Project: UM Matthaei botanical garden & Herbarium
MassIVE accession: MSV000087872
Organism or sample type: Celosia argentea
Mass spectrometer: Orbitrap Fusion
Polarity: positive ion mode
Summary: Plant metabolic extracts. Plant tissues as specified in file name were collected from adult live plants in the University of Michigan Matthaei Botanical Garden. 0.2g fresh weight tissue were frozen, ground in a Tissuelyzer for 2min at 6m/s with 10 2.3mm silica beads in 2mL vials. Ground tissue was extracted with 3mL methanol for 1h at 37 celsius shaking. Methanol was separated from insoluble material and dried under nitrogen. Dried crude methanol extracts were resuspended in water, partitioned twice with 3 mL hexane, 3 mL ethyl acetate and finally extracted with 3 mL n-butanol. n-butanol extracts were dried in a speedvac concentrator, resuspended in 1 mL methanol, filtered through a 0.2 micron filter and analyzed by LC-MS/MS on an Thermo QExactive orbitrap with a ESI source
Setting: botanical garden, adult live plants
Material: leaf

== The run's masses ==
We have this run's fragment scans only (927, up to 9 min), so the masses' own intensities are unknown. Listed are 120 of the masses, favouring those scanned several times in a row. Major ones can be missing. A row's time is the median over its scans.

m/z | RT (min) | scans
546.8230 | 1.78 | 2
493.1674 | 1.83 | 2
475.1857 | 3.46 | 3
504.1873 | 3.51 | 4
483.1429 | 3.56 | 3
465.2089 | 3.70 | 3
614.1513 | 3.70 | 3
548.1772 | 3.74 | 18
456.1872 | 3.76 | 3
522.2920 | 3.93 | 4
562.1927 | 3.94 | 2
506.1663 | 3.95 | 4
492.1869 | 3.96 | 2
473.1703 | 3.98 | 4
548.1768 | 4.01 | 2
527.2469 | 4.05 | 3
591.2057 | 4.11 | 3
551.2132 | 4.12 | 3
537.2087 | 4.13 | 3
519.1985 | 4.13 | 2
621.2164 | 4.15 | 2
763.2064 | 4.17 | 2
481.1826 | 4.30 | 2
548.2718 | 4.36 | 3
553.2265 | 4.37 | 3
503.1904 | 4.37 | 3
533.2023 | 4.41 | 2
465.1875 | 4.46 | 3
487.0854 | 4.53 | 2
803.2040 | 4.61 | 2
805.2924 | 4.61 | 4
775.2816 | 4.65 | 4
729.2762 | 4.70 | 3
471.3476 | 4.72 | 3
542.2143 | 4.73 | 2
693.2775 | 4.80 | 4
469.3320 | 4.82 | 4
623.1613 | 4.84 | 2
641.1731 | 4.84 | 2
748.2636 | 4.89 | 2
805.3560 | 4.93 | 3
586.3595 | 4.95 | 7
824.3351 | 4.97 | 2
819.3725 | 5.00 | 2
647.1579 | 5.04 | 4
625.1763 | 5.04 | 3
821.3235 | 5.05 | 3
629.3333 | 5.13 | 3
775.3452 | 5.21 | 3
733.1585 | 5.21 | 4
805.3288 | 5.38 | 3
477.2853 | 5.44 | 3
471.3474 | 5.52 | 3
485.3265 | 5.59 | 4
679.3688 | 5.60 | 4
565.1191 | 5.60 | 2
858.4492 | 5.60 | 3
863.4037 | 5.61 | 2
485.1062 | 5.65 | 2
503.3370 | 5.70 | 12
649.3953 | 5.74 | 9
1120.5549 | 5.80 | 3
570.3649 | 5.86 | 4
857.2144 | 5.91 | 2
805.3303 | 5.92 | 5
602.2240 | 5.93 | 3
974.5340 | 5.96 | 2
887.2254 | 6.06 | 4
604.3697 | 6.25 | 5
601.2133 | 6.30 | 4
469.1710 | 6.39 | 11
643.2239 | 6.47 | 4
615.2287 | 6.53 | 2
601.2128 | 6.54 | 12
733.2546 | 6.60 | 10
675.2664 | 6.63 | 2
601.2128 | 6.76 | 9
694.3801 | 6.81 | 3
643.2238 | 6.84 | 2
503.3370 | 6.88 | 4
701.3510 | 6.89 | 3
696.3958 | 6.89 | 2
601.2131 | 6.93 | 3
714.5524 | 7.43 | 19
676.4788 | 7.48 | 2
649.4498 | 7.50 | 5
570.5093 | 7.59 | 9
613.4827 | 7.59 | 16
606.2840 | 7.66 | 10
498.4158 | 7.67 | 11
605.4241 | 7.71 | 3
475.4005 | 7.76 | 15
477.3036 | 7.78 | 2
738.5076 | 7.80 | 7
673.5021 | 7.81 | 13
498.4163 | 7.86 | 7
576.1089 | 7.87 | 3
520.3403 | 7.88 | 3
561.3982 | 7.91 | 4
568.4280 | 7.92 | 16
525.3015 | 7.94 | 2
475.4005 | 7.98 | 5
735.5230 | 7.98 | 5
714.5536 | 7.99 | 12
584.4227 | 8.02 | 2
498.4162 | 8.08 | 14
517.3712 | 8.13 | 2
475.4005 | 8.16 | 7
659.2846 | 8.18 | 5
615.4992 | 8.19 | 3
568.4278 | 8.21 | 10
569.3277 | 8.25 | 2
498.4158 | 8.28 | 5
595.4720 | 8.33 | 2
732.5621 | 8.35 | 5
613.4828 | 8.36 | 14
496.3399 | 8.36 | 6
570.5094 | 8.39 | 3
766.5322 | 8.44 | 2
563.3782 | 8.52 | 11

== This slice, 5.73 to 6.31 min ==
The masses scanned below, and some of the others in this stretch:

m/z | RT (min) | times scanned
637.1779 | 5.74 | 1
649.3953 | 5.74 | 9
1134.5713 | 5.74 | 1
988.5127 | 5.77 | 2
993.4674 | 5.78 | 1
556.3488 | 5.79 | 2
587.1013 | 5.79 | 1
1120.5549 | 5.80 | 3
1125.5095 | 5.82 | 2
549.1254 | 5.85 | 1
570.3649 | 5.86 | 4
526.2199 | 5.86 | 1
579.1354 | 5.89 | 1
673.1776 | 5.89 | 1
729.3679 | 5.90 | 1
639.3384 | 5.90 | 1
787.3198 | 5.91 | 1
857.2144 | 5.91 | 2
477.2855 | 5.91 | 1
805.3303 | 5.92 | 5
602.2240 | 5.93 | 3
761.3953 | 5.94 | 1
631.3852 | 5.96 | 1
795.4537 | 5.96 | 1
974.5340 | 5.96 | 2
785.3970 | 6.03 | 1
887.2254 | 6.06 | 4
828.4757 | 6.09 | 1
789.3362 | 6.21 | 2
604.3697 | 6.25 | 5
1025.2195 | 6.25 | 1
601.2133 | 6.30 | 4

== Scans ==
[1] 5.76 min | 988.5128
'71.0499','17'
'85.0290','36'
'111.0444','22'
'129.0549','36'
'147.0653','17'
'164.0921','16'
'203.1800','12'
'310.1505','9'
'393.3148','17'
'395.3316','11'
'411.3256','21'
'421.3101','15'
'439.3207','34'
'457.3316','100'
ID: Likely formula C48H74O20 ([M+NH4]+, ion C48H78NO20+). Estimated probability 0.96. Class: Prenol lipids.
Annotated peaks:
  457.3316 C29H45O4+
  439.3207 C29H43O3+
  421.3101 C29H41O2+
  411.3256 C28H43O2+
  395.3316 C28H43O+
  393.3148 C28H41O+
  310.1505 C12H24NO8+
  203.1800 C15H23+
  164.0921 C6H14NO4+
  147.0653 C6H11O4+
  129.0549 C6H9O3+
  111.0444 C6H7O2+
  85.0290 C4H5O2+
  71.0499 C4H7O+
Ranked candidates for C48H74O20 [M+NH4]+:
  CC1OC(OC2C(OC(=O)C34CCC(C)(C)CC3C3=CCC5C6(C)CC(O)C(OC7OC(C(=O)O)C(O)C(O)C7O)C(C)(C(=O)O)C6CCC5(C)C3(C)CC4)OC(C)C(O)C2O)C(O)C(O)C1O: 49%
  something else: 51%

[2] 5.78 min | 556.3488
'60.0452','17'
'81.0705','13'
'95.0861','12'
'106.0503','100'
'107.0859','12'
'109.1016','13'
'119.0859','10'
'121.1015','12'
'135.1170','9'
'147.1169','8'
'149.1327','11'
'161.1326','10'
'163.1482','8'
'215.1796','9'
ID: Ion formula C29H50NO9+; adduct and structure open. Estimated probability 0.94.
Annotated peaks:
  215.1796 C16H23+
  163.1482 C12H19+
  161.1326 C12H17+
  149.1327 C11H17+
  147.1169 C11H15+
  135.1170 C10H15+
  121.1015 C9H13+
  119.0859 C9H11+
  109.1016 C8H13+
  107.0859 C8H11+
  106.0503 C3H8NO3+
  95.0861 C7H11+
  81.0705 C6H9+
  60.0452 C2H6NO+

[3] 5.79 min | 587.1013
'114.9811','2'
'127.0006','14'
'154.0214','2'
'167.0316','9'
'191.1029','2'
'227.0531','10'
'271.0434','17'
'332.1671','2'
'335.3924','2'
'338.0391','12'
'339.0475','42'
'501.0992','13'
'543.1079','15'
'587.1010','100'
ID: Likely formula C25H24O15 ([M+Na]+, ion C25H24NaO15+). Estimated probability 0.97. Class: Flavonoids.
Annotated peaks:
  587.1010 precursor
  501.0992 C22H22NaO12+ loss of C3H2O3
  339.0475 C16H12NaO7+
  338.0391 C16H11NaO7+•
  271.0434 C9H12NaO8+
  227.0531 C8H12NaO6+
  167.0316 C6H8NaO4+
  127.0006 C3H4NaO4+
Ranked candidates for C25H24O15 [M+Na]+:
  Isorhamnetin 3-(6''-malonylglucoside), COc1cc(-c2oc3cc(O)cc(O)c3c(=O)c2OC2OC(COC(=O)CC(=O)O)C(O)C(O)C2O)ccc1O: 23%
  COc1cc(O)c2c(=O)c(OC3OC(COC(=O)CC(=O)O)C(O)C(O)C3O)c(-c3ccc(O)c(O)c3)oc2c1 (in silico): 9%
  COc1ccc(-c2oc3cc(O)cc(O)c3c(=O)c2OC2OC(COC(=O)CC(=O)O)C(O)C(O)C2O)cc1O (in silico): 3%
  something else: 65%

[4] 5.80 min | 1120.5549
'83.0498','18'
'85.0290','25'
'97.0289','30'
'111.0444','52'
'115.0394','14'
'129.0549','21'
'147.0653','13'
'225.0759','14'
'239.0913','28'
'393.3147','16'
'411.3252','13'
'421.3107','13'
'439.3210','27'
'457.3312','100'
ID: [M+NH4]+ of C53H82O24; a weak lead is Celosin I, CC1OC(OC(=O)C23CCC(C)(C)CC2C2=CCC4C5(C)CC(O)C(OC6OC(C(=O)O)C(O)C(O)C6O)C(C)(C(=O)O)C5CCC4(C)C2(C)CC3)C(OC2OC(C)C(OC3OCC(O)C(O)C3O)C(O)C2O)C(O)C1O or something close to it. Estimated probability 0.52. Class: Prenol lipids.
Annotated peaks:
  457.3312 C29H45O4+
  439.3210 C29H43O3+
  421.3107 C29H41O2+
  411.3252 C28H43O2+
  393.3147 C28H41O+
  239.0913 C12H15O5+
  225.0759 C11H13O5+
  147.0653 C6H11O4+
  129.0549 C6H9O3+
  115.0394 C5H7O3+
  111.0444 C6H7O2+
  97.0289 C5H5O2+
  85.0290 C4H5O2+
  83.0498 C5H7O+
Ranked candidates for C53H82O24 [M+NH4]+:
  Celosin I, CC1OC(OC(=O)C23CCC(C)(C)CC2C2=CCC4C5(C)CC(O)C(OC6OC(C(=O)O)C(O)C(O)C6O)C(C)(C(=O)O)C5CCC4(C)C2(C)CC3)C(OC2OC(C)C(OC3OCC(O)C(O)C3O)C(O)C2O)C(O)C1O: 18%
  CC1OC(OC(=O)C23CCC(C)(C)CC2C2=CCC4C5(C(=O)O)CCC(O)C(C)(C(=O)O)C5CCC4(C)C2(C)CC3)C(OC2OC(C)C(OC3OC(CO)C(OC4OCC(O)C(O)C4O)C(O)C3O)C(O)C2O)C(O)C1O: 5%
  something else: 77%

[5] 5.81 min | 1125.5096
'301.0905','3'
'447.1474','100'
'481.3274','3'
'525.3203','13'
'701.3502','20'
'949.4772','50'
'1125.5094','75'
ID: Appears at about the same time as scan 4, and together they fit one molecule, C53H82O24, as [M+NH4]+ there and [M+Na]+ here. [M+Na]+ of C53H82O24; a weak lead is Celosin I, CC1OC(OC(=O)C23CCC(C)(C)CC2C2=CCC4C5(C)CC(O)C(OC6OC(C(=O)O)C(O)C(O)C6O)C(C)(C(=O)O)C5CCC4(C)C2(C)CC3)C(OC2OC(C)C(OC3OCC(O)C(O)C3O)C(O)C2O)C(O)C1O or something close to it. Estimated probability 0.52. Class: Prenol lipids.
Annotated peaks:
  1125.5094 precursor
  949.4772 C47H74NaO18+
  701.3502 C36H54NaO12+
  447.1474 C17H28NaO12+
Ranked candidates for C53H82O24 [M+Na]+:
  Celosin I, CC1OC(OC(=O)C23CCC(C)(C)CC2C2=CCC4C5(C)CC(O)C(OC6OC(C(=O)O)C(O)C(O)C6O)C(C)(C(=O)O)C5CCC4(C)C2(C)CC3)C(OC2OC(C)C(OC3OCC(O)C(O)C3O)C(O)C2O)C(O)C1O: 40%
  something else: 60%

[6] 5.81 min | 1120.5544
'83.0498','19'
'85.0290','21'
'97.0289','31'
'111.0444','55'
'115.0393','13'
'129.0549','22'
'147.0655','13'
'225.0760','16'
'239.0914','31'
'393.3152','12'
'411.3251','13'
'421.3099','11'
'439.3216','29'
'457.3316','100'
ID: [M+NH4]+ of C53H82O24; a weak lead is Celosin I, CC1OC(OC(=O)C23CCC(C)(C)CC2C2=CCC4C5(C)CC(O)C(OC6OC(C(=O)O)C(O)C(O)C6O)C(C)(C(=O)O)C5CCC4(C)C2(C)CC3)C(OC2OC(C)C(OC3OCC(O)C(O)C3O)C(O)C2O)C(O)C1O or something close to it. Estimated probability 0.52. Class: Prenol lipids.
Annotated peaks:
  457.3316 C29H45O4+
  439.3216 C29H43O3+
  421.3099 C29H41O2+
  411.3251 C28H43O2+
  393.3152 C28H41O+
  239.0914 C12H15O5+
  225.0760 C11H13O5+
  147.0655 C6H11O4+
  129.0549 C6H9O3+
  115.0393 C5H7O3+
  111.0444 C6H7O2+
  97.0289 C5H5O2+
  85.0290 C4H5O2+
  83.0498 C5H7O+
Ranked candidates for C53H82O24 [M+NH4]+:
  Celosin I, CC1OC(OC(=O)C23CCC(C)(C)CC2C2=CCC4C5(C)CC(O)C(OC6OC(C(=O)O)C(O)C(O)C6O)C(C)(C(=O)O)C5CCC4(C)C2(C)CC3)C(OC2OC(C)C(OC3OCC(O)C(O)C3O)C(O)C2O)C(O)C1O: 18%
  CC1OC(OC(=O)C23CCC(C)(C)CC2C2=CCC4C5(C(=O)O)CCC(O)C(C)(C(=O)O)C5CCC4(C)C2(C)CC3)C(OC2OC(C)C(OC3OC(CO)C(OC4OCC(O)C(O)C4O)C(O)C3O)C(O)C2O)C(O)C1O: 5%
  something else: 77%

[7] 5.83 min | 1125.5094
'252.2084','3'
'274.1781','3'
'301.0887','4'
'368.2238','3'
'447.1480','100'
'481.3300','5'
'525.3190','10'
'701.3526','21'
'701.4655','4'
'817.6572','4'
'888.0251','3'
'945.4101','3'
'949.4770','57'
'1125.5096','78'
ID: Elutes with scan 4, and together they fit one molecule, C53H82O24, as [M+NH4]+ there and [M+Na]+ here. [M+Na]+ of C53H82O24; a weak lead is Celosin I, CC1OC(OC(=O)C23CCC(C)(C)CC2C2=CCC4C5(C)CC(O)C(OC6OC(C(=O)O)C(O)C(O)C6O)C(C)(C(=O)O)C5CCC4(C)C2(C)CC3)C(OC2OC(C)C(OC3OCC(O)C(O)C3O)C(O)C2O)C(O)C1O or something close to it. Estimated probability 0.52. Class: Prenol lipids.
Annotated peaks:
  1125.5096 precursor
  949.4770 C47H74NaO18+
  701.4655 C41H65O9+
  447.1480 C17H28NaO12+
Ranked candidates for C53H82O24 [M+Na]+:
  Celosin I, CC1OC(OC(=O)C23CCC(C)(C)CC2C2=CCC4C5(C)CC(O)C(OC6OC(C(=O)O)C(O)C(O)C6O)C(C)(C(=O)O)C5CCC4(C)C2(C)CC3)C(OC2OC(C)C(OC3OCC(O)C(O)C3O)C(O)C2O)C(O)C1O: 40%
  something else: 60%

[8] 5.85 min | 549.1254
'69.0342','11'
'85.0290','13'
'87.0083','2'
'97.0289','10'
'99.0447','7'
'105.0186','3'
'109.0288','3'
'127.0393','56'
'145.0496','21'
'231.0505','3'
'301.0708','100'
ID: Likely formula C25H24O14 ([M+H]+, ion C25H25O14+). Estimated probability 0.97. Class: Flavonoids.
Annotated peaks:
  301.0708 C16H13O6+
  145.0496 C6H9O4+
  127.0393 C6H7O3+
  99.0447 C5H7O2+
  97.0289 C5H5O2+
  85.0290 C4H5O2+
  69.0342 C4H5O+
Ranked candidates for C25H24O14 [M+H]+:
  COc1cc(O)c2c(=O)c(OC3OC(COC(=O)CC(=O)O)C(O)C(O)C3O)c(-c3ccc(O)cc3)oc2c1 (in silico): 12%
  something else: 88%

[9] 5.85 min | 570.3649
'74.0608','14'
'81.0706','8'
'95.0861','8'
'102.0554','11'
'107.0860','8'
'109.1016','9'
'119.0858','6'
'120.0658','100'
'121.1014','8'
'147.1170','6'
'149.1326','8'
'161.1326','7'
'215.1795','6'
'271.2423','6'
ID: Candidate ion formulas, none certain: C30H52NO9+ 0.67. If C30H52NO9+: assigned ions: 271.2423 C20H31+, 215.1795 C16H23+, 161.1326 C12H17+, 149.1326 C11H17+, 147.1170 C11H15+, 121.1014 C9H13+, 120.0658 C4H10NO3+, 119.0858 C9H11+, 109.1016 C8H13+, 107.0860 C8H11+, 102.0554 C4H8NO2+, 95.0861 C7H11+, 81.0706 C6H9+, 74.0608 C3H8NO+.

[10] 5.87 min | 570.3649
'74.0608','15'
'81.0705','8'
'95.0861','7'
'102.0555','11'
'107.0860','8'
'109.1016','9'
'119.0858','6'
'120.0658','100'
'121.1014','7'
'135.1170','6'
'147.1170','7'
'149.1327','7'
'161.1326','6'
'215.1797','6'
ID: Candidate ion formulas, none certain: C30H52NO9+ 0.67. If C30H52NO9+: assigned ions: 215.1797 C16H23+, 161.1326 C12H17+, 149.1327 C11H17+, 147.1170 C11H15+, 135.1170 C10H15+, 121.1014 C9H13+, 120.0658 C4H10NO3+, 119.0858 C9H11+, 109.1016 C8H13+, 107.0860 C8H11+, 102.0555 C4H8NO2+, 95.0861 C7H11+, 81.0705 C6H9+, 74.0608 C3H8NO+.

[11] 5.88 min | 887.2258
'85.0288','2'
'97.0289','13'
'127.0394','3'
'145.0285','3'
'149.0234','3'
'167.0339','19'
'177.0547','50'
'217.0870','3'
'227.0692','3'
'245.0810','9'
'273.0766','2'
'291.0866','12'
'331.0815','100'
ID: Best ion formula, uncertain: C41H43O22+. Estimated probability 0.88. Class: Flavonoids. This scan alone may not settle the call.
Annotated peaks:
  331.0815 C17H15O7+
  291.0866 C15H15O6+
  245.0810 C14H13O4+
  177.0547 C10H9O3+
  167.0339 C8H7O4+
  97.0289 C5H5O2+

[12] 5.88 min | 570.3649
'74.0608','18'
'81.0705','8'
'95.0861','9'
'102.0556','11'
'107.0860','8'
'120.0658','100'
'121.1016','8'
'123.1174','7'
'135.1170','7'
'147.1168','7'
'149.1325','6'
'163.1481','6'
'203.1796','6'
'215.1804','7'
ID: Candidate ion formulas, none certain: C30H52NO9+ 0.60. If C30H52NO9+: assigned ions: 215.1804 C16H23+, 203.1796 C15H23+, 163.1481 C12H19+, 149.1325 C11H17+, 147.1168 C11H15+, 135.1170 C10H15+, 123.1174 C9H15+, 121.1016 C9H13+, 107.0860 C8H11+, 95.0861 C7H11+, 81.0705 C6H9+.

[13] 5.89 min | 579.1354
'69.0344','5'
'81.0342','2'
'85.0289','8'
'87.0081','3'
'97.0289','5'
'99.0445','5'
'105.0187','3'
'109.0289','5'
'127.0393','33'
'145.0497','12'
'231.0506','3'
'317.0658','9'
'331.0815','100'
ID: Likely formula C26H26O15 ([M+H]+, ion C26H27O15+). Estimated probability 0.96. Class: Flavonoids.
Annotated peaks:
  331.0815 C17H15O7+
  317.0658 C16H13O7+
  145.0497 C6H9O4+
  127.0393 C6H7O3+
  109.0289 C6H5O2+
  99.0445 C5H7O2+
  97.0289 C5H5O2+
  85.0289 C4H5O2+
  69.0344 C4H5O+
Ranked candidates for C26H26O15 [M+H]+:
  COc1cc(O)c2c(=O)c(OC3OC(COC(=O)CC(=O)O)C(O)C(O)C3O)c(-c3ccc(O)c(OC)c3)oc2c1 (in silico): 12%
  something else: 88%

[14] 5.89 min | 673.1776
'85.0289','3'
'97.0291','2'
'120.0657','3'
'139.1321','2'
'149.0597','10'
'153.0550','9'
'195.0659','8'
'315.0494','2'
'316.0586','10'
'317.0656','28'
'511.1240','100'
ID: Best ion formula, uncertain: C32H33O16+. Estimated probability 0.74.
Annotated peaks:
  511.1240 C26H23O11+
  317.0656 C16H13O7+
  195.0659 C10H11O4+
  153.0550 C8H9O3+
  149.0597 C9H9O2+

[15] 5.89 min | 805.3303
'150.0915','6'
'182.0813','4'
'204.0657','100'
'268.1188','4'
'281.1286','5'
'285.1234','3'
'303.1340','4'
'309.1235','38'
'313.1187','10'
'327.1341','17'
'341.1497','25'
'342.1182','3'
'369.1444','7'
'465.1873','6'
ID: [M+H]+ of C41H48N4O13; a weak lead is Ep-PxB-5, C=CC1=C(C)C(=Cc2[nH]c(C3c4[nH]c(Cc5[nH]c(C=O)c(C)c5CCOC5OC(CO)C(O)C(O)C5O)c(C)c4C(=O)C3C(=O)OC)c(CCC(=O)O)c2C)NC1=O or something close to it. This scan alone may not settle the call. Estimated probability 0.62.
Annotated peaks:
  465.1873 C22H29N2O9+
  369.1444 C20H21N2O5+
  341.1497 C19H21N2O4+
  327.1341 C18H19N2O4+
  313.1187 C17H17N2O4+
  309.1235 C18H17N2O3+
  281.1286 C17H17N2O2+
  268.1188 C13H18NO5+
  204.0657 C11H10NO3+
  150.0915 C9H12NO+

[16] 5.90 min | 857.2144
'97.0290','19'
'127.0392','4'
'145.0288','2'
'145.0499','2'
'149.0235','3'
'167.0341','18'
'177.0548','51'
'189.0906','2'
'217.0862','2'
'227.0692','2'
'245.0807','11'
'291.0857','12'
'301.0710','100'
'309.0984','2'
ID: Ion formula C40H41O21+; adduct and structure open. Estimated probability 0.98.
Annotated peaks:
  301.0710 C16H13O6+
  291.0857 C15H15O6+
  245.0807 C14H13O4+
  177.0548 C10H9O3+
  167.0341 C8H7O4+
  97.0290 C5H5O2+

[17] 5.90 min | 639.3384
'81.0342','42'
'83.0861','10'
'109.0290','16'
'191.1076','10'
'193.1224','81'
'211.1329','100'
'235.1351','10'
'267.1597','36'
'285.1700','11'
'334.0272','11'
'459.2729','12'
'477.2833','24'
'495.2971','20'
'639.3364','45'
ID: Candidate ion formulas, none certain: C33H51O12+ 0.76. The first would be C33H50O12 as [M+H]+. If C33H51O12+: assigned ions: 495.2971 C27H43O8+, 477.2833 C27H41O7+, 459.2729 C27H39O6+, 285.1700 C15H25O5+, 267.1597 C15H23O4+, 211.1329 C12H19O3+, 193.1224 C12H17O2+, 191.1076 C12H15O2+, 109.0290 C6H5O2+, 83.0861 C6H11+, 81.0342 C5H5O+.

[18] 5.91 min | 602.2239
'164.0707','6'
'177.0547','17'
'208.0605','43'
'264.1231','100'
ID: Candidate ion formulas, none certain: C30H36NO12+ 0.71. If C30H36NO12+: fragments: 264.1231 C14H18NO4+, 208.0605 C10H10NO4+, 177.0547 C10H9O3+, 164.0707 C9H10NO2+.

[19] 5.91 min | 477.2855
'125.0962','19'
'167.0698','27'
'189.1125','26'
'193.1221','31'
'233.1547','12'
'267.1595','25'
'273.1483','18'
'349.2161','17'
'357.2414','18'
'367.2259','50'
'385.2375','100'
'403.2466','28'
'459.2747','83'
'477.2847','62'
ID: Ion formula C27H41O7+; adduct and structure open. Estimated probability 0.99.
Annotated peaks:
  477.2847 precursor
  459.2747 C27H39O6+ loss of H2O
  385.2375 C24H33O4+ loss of C3H8O3
  367.2259 C24H31O3+
  357.2414 C23H33O3+
  349.2161 C24H29O2+
  273.1483 C17H21O3+
  267.1595 C15H23O4+
  233.1547 C15H21O2+
  193.1221 C12H17O2+
  189.1125 C9H17O4+
  167.0698 C9H11O3+
  125.0962 C8H13O+

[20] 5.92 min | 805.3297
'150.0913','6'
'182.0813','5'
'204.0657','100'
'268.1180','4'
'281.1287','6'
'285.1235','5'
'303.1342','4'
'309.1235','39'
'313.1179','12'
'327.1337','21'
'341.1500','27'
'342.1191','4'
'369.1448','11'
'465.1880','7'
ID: [M+H]+ of C41H48N4O13; a weak lead is Ep-PxB-5, C=CC1=C(C)C(=Cc2[nH]c(C3c4[nH]c(Cc5[nH]c(C=O)c(C)c5CCOC5OC(CO)C(O)C(O)C5O)c(C)c4C(=O)C3C(=O)OC)c(CCC(=O)O)c2C)NC1=O or something close to it. This scan alone may not settle the call. Estimated probability 0.61.
Annotated peaks:
  465.1880 C22H29N2O9+
  369.1448 C20H21N2O5+
  341.1500 C19H21N2O4+
  327.1337 C18H19N2O4+
  313.1179 C17H17N2O4+
  309.1235 C18H17N2O3+
  303.1342 C16H19N2O4+
  285.1235 C16H17N2O3+
  281.1287 C17H17N2O2+
  204.0657 C11H10NO3+
  182.0813 C9H12NO3+
  150.0913 C9H12NO+

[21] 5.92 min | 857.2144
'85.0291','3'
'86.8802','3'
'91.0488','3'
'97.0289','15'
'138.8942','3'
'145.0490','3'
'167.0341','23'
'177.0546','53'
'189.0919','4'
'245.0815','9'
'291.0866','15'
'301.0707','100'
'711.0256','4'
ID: Likely formula C40H40O21 ([M+H]+, ion C40H41O21+). Estimated probability 0.88. Class: Flavonoids.
Annotated peaks:
  301.0707 C16H13O6+
  291.0866 C15H15O6+
  245.0815 C14H13O4+
  177.0546 C10H9O3+
  167.0341 C8H7O4+
  97.0289 C5H5O2+

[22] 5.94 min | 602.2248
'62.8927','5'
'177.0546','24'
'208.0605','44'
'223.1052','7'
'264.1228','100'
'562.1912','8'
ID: Candidate ion formulas, none certain: C30H36NO12+ 0.20.

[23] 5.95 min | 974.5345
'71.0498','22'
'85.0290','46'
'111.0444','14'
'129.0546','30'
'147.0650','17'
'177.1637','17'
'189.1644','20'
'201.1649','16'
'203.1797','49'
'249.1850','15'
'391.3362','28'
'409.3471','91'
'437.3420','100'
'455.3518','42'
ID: Likely formula C48H76O19 ([M+NH4]+, ion C48H80NO19+). Estimated probability 0.98. Class: Prenol lipids.
Annotated peaks:
  455.3518 C30H47O3+
  437.3420 C30H45O2+
  409.3471 C29H45O+
  391.3362 C29H43+
  249.1850 C16H25O2+
  203.1797 C15H23+
  201.1649 C15H21+
  189.1644 C14H21+
  177.1637 C13H21+
  147.0650 C6H11O4+
  129.0546 C6H9O3+
  111.0444 C6H7O2+
  85.0290 C4H5O2+
  71.0498 C4H7O+
Ranked candidates for C48H76O19 [M+NH4]+:
  CC1OC(OC2C(O)C(OC3C(O)CC4(C)C(CCC5(C)C4CC=C4C6CC(C)(C)CCC6(C(=O)OC6OC(CO)C(O)C(O)C6O)CCC45C)C3(C)C)OC(C(=O)O)C2O)C(O)C(O)C1O: 13%
  something else: 87%

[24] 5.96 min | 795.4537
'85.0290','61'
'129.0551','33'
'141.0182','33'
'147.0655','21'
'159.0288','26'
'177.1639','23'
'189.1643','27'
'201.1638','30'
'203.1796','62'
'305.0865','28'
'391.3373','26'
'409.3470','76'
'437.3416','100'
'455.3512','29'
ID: Level 3: related to the [M+H]+ ion of alpha-Hederin, CC1OC(OC2C(OC3CCC4(C)C(CCC5(C)C4CC=C4C6CC(C)(C)CCC6(C(=O)O)CCC45C)C3(C)CO)OCC(O)C2O)C(O)C(O)C1O, with +CO2 (+43.9898 Da). That gives C42H66O14 ([M+H]+). The formula is firmer than the structure.
Annotated peaks:
  455.3512 C30H47O3+
  437.3416 C30H45O2+
  409.3470 C29H45O+
  203.1796 C15H23+
  201.1638 C15H21+
  189.1643 C14H21+
  177.1639 C13H21+
  159.0288 C6H7O5+
  147.0655 C6H11O4+
  141.0182 C6H5O4+
  129.0551 C6H9O3+
  85.0290 C4H5O2+

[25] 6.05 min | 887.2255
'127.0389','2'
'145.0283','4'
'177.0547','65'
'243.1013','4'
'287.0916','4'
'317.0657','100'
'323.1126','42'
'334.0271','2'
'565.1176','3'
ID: Ion formula C41H43O22+; adduct and structure open. Estimated probability 0.96. Class: Flavonoids.
Annotated peaks:
  323.1126 C16H19O7+
  317.0657 C16H13O7+
  287.0916 C16H15O5+
  177.0547 C10H9O3+

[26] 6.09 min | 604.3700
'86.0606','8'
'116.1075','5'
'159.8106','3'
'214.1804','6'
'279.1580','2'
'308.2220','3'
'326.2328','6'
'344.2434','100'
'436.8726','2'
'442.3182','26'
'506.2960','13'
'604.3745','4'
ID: Candidate ion formulas, none certain: C30H54NO11+ 0.73. If C30H54NO11+: peaks explained: 506.2960 C24H44NO10+, 442.3182 C24H44NO6+, 344.2434 C18H34NO5+, 326.2328 C18H32NO4+, 214.1804 C12H24NO2+. Precursor loses C6H10O5 to 442.3182.

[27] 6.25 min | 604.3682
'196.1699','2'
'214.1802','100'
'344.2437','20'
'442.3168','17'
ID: Candidate ion formulas, none certain: C30H54NO11+ 0.70. If C30H54NO11+: fragments: 442.3168 C24H44NO6+, 344.2437 C18H34NO5+, 214.1802 C12H24NO2+. Precursor loses C6H10O5 to 442.3168.

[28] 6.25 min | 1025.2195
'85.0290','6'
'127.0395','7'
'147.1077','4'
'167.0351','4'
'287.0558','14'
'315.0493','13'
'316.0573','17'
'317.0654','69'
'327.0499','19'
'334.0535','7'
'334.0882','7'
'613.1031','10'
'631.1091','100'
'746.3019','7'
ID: By mass alone: 127.0395 C6H7O3+, 85.0290 C4H5O2+.

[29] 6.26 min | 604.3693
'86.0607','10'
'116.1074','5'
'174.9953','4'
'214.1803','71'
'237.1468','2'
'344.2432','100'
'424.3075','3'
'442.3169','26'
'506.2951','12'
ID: Candidate ion formulas, none certain: C30H54NO11+ 0.81. If C30H54NO11+: peaks explained: 506.2951 C24H44NO10+, 442.3169 C24H44NO6+, 344.2432 C18H34NO5+, 214.1803 C12H24NO2+. Precursor loses C6H10O5 to 442.3169.

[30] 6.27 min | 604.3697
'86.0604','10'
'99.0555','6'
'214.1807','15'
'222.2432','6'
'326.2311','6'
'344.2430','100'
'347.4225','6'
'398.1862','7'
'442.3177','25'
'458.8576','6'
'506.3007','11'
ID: Precursor loses C6H10O5 to 442.3177. By mass alone: 99.0555 C4H7N2O+, 86.0604 C4H8NO+.

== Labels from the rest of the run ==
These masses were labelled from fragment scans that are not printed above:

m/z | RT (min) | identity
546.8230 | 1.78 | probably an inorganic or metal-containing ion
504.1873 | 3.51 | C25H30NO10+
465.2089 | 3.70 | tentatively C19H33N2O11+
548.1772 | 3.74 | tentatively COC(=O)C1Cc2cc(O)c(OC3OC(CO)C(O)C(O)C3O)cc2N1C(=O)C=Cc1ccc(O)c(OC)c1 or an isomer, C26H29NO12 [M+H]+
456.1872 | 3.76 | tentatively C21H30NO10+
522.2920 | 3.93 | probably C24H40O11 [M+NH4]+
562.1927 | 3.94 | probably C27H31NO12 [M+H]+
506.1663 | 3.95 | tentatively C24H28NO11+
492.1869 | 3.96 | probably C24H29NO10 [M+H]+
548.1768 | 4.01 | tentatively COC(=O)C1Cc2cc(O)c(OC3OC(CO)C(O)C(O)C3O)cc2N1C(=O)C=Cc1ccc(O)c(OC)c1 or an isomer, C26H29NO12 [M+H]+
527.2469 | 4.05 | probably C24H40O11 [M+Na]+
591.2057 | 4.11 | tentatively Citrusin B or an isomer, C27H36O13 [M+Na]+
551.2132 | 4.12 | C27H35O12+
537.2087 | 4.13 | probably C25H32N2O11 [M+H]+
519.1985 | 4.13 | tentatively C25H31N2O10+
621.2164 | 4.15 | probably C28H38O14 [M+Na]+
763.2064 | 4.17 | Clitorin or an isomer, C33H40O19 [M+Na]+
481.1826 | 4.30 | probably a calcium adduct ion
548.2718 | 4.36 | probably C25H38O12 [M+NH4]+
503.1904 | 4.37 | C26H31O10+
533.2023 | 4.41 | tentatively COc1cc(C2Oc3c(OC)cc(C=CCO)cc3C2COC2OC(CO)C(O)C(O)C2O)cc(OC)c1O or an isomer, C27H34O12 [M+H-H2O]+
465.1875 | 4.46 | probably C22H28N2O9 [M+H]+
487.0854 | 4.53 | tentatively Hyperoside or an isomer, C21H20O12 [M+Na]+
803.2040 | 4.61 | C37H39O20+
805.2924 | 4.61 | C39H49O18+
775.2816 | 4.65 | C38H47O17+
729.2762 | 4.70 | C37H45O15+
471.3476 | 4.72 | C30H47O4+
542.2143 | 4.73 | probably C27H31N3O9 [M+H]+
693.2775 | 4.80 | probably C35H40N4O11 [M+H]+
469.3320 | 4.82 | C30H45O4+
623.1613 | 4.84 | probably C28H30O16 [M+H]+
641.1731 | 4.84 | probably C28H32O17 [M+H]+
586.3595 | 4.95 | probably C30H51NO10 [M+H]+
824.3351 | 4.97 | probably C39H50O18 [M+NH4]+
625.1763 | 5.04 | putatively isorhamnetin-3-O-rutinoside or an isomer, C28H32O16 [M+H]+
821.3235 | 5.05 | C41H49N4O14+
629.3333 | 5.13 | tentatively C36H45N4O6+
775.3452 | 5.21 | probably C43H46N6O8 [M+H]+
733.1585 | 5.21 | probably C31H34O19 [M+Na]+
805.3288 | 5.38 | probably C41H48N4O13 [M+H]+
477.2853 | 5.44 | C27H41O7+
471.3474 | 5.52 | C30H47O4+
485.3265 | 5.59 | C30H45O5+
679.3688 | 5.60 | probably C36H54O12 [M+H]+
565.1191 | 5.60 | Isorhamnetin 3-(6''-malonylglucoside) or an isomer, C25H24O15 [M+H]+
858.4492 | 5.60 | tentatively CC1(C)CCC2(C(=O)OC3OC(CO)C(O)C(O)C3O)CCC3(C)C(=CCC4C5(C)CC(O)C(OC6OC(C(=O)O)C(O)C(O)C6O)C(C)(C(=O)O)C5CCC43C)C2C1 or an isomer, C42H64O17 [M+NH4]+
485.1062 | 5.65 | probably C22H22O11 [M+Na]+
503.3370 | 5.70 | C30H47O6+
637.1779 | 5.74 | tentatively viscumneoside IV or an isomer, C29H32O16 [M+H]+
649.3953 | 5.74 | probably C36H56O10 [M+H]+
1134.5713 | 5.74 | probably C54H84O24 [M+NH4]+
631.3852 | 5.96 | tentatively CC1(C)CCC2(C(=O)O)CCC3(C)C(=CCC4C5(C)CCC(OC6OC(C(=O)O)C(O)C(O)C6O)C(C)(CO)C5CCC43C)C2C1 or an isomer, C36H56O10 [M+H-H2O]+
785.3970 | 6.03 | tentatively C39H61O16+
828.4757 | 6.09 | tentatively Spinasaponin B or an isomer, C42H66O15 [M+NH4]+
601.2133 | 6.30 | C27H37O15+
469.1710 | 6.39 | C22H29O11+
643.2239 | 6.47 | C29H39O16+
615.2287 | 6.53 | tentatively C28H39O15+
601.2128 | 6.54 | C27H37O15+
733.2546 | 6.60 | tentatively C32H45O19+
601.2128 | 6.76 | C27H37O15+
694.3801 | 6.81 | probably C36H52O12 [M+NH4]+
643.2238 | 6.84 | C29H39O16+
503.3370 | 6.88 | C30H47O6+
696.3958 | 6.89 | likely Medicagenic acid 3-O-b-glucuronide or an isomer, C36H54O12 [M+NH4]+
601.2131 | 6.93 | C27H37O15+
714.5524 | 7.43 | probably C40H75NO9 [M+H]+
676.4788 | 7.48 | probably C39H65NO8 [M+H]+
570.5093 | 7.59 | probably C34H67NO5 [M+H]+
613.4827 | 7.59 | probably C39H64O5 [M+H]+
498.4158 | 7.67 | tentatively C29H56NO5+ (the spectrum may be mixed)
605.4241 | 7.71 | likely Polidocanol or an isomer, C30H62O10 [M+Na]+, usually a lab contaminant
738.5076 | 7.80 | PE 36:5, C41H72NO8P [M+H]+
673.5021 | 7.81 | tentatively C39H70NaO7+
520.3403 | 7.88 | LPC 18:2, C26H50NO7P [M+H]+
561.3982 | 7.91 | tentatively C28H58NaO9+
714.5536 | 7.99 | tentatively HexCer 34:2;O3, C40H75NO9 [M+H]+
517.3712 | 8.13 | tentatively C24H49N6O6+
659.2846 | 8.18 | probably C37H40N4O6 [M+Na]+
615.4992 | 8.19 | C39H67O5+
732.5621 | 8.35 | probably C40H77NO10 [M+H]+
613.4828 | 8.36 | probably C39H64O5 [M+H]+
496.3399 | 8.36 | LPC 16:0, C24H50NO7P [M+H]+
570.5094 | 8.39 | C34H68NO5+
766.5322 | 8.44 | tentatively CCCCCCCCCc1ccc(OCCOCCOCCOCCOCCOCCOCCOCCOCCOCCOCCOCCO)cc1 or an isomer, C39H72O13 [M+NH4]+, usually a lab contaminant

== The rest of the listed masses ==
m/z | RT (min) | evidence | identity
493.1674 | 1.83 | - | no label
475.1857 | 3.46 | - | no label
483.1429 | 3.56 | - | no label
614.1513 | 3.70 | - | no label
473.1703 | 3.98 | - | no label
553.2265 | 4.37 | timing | probably [M+Na]+ of the molecule that gives 548.2718 (C25H38O12)
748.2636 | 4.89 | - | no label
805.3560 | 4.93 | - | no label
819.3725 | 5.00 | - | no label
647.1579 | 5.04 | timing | probably [M+Na]+ of the molecule that gives 625.1763 (putatively isorhamnetin-3-O-rutinoside or an isomer)
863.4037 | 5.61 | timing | probably [M+Na]+ of the molecule that gives 858.4492 (C42H64O17)
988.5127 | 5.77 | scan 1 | probably C48H74O20 [M+NH4]+
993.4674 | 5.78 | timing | probably [M+Na]+ of the molecule that gives 988.5127 (C48H74O20)
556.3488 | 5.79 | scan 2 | C29H50NO9+
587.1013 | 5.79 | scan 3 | probably C25H24O15 [M+Na]+
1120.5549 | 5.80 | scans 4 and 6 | tentatively Celosin I or an isomer, C53H82O24 [M+NH4]+
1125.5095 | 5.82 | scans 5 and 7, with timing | probably [M+Na]+ of the molecule that gives 1120.5549 (tentatively Celosin I or an isomer)
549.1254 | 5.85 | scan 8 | probably C25H24O14 [M+H]+
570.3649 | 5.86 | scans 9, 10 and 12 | no label
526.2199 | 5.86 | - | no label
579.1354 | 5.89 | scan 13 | probably C26H26O15 [M+H]+
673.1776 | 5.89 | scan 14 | tentatively C32H33O16+
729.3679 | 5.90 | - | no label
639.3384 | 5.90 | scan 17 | no label
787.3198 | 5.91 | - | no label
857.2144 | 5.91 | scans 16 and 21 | probably C40H40O21 [M+H]+
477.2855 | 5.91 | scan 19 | C27H41O7+
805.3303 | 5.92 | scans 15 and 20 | tentatively Ep-PxB-5 or an isomer, C41H48N4O13 [M+H]+
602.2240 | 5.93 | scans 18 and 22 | no label
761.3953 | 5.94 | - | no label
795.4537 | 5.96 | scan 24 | probably C42H66O14 [M+H]+
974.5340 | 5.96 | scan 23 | probably C48H76O19 [M+NH4]+
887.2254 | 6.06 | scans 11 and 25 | tentatively C41H43O22+
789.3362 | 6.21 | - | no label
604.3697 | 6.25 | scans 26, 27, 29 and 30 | no label
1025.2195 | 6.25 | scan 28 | no label
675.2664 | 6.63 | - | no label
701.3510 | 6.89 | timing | probably [M+Na]+ of the molecule that gives 696.3958 (likely Medicagenic acid 3-O-b-glucuronide or an isomer)
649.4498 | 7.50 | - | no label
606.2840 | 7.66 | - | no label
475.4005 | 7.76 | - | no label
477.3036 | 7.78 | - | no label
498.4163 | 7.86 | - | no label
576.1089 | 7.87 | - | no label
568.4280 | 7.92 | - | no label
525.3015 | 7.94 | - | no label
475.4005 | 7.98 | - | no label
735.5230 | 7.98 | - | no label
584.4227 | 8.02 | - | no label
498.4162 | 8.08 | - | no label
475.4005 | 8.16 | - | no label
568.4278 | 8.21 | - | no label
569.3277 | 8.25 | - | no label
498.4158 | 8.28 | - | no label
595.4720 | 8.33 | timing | probably [M+H-H2O]+ of the molecule that gives 613.4828 (C39H64O5)
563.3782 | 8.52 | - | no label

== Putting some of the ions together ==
- At 4.36 min, 2 masses probably come from one molecule, C25H38O12: 548.2718 [M+NH4]+ and 553.2265 [M+Na]+.
- At 5.04 min, 2 masses probably come from one molecule, putatively isorhamnetin-3-O-rutinoside or an isomer (C28H32O16): 625.1763 [M+H]+ and 647.1579 [M+Na]+.
- At 5.60 min, 2 masses probably come from one molecule, tentatively CC1(C)CCC2(C(=O)OC3OC(CO)C(O)C(O)C3O)CCC3(C)C(=CCC4C5(C)CC(O)C(OC6OC(C(=O)O)C(O)C(O)C6O)C(C)(C(=O)O)C5CCC43C)C2C1 or an isomer (C42H64O17): 858.4492 [M+NH4]+ and 863.4037 [M+Na]+.
- At 5.77 min, 2 masses probably come from one molecule, C48H74O20: 988.5127 [M+NH4]+ and 993.4674 [M+Na]+.
- At 5.80 min, 2 masses probably come from one molecule, tentatively Celosin I or an isomer (C53H82O24): 1120.5549 [M+NH4]+ and 1125.5095 [M+Na]+.
- At 6.89 min, 2 masses probably come from one molecule, likely Medicagenic acid 3-O-b-glucuronide or an isomer (C36H54O12): 696.3958 [M+NH4]+ and 701.3510 [M+Na]+.
- At 8.36 min, 2 masses probably come from one molecule, C39H64O5: 613.4828 [M+H]+ and 595.4720 [M+H-H2O]+.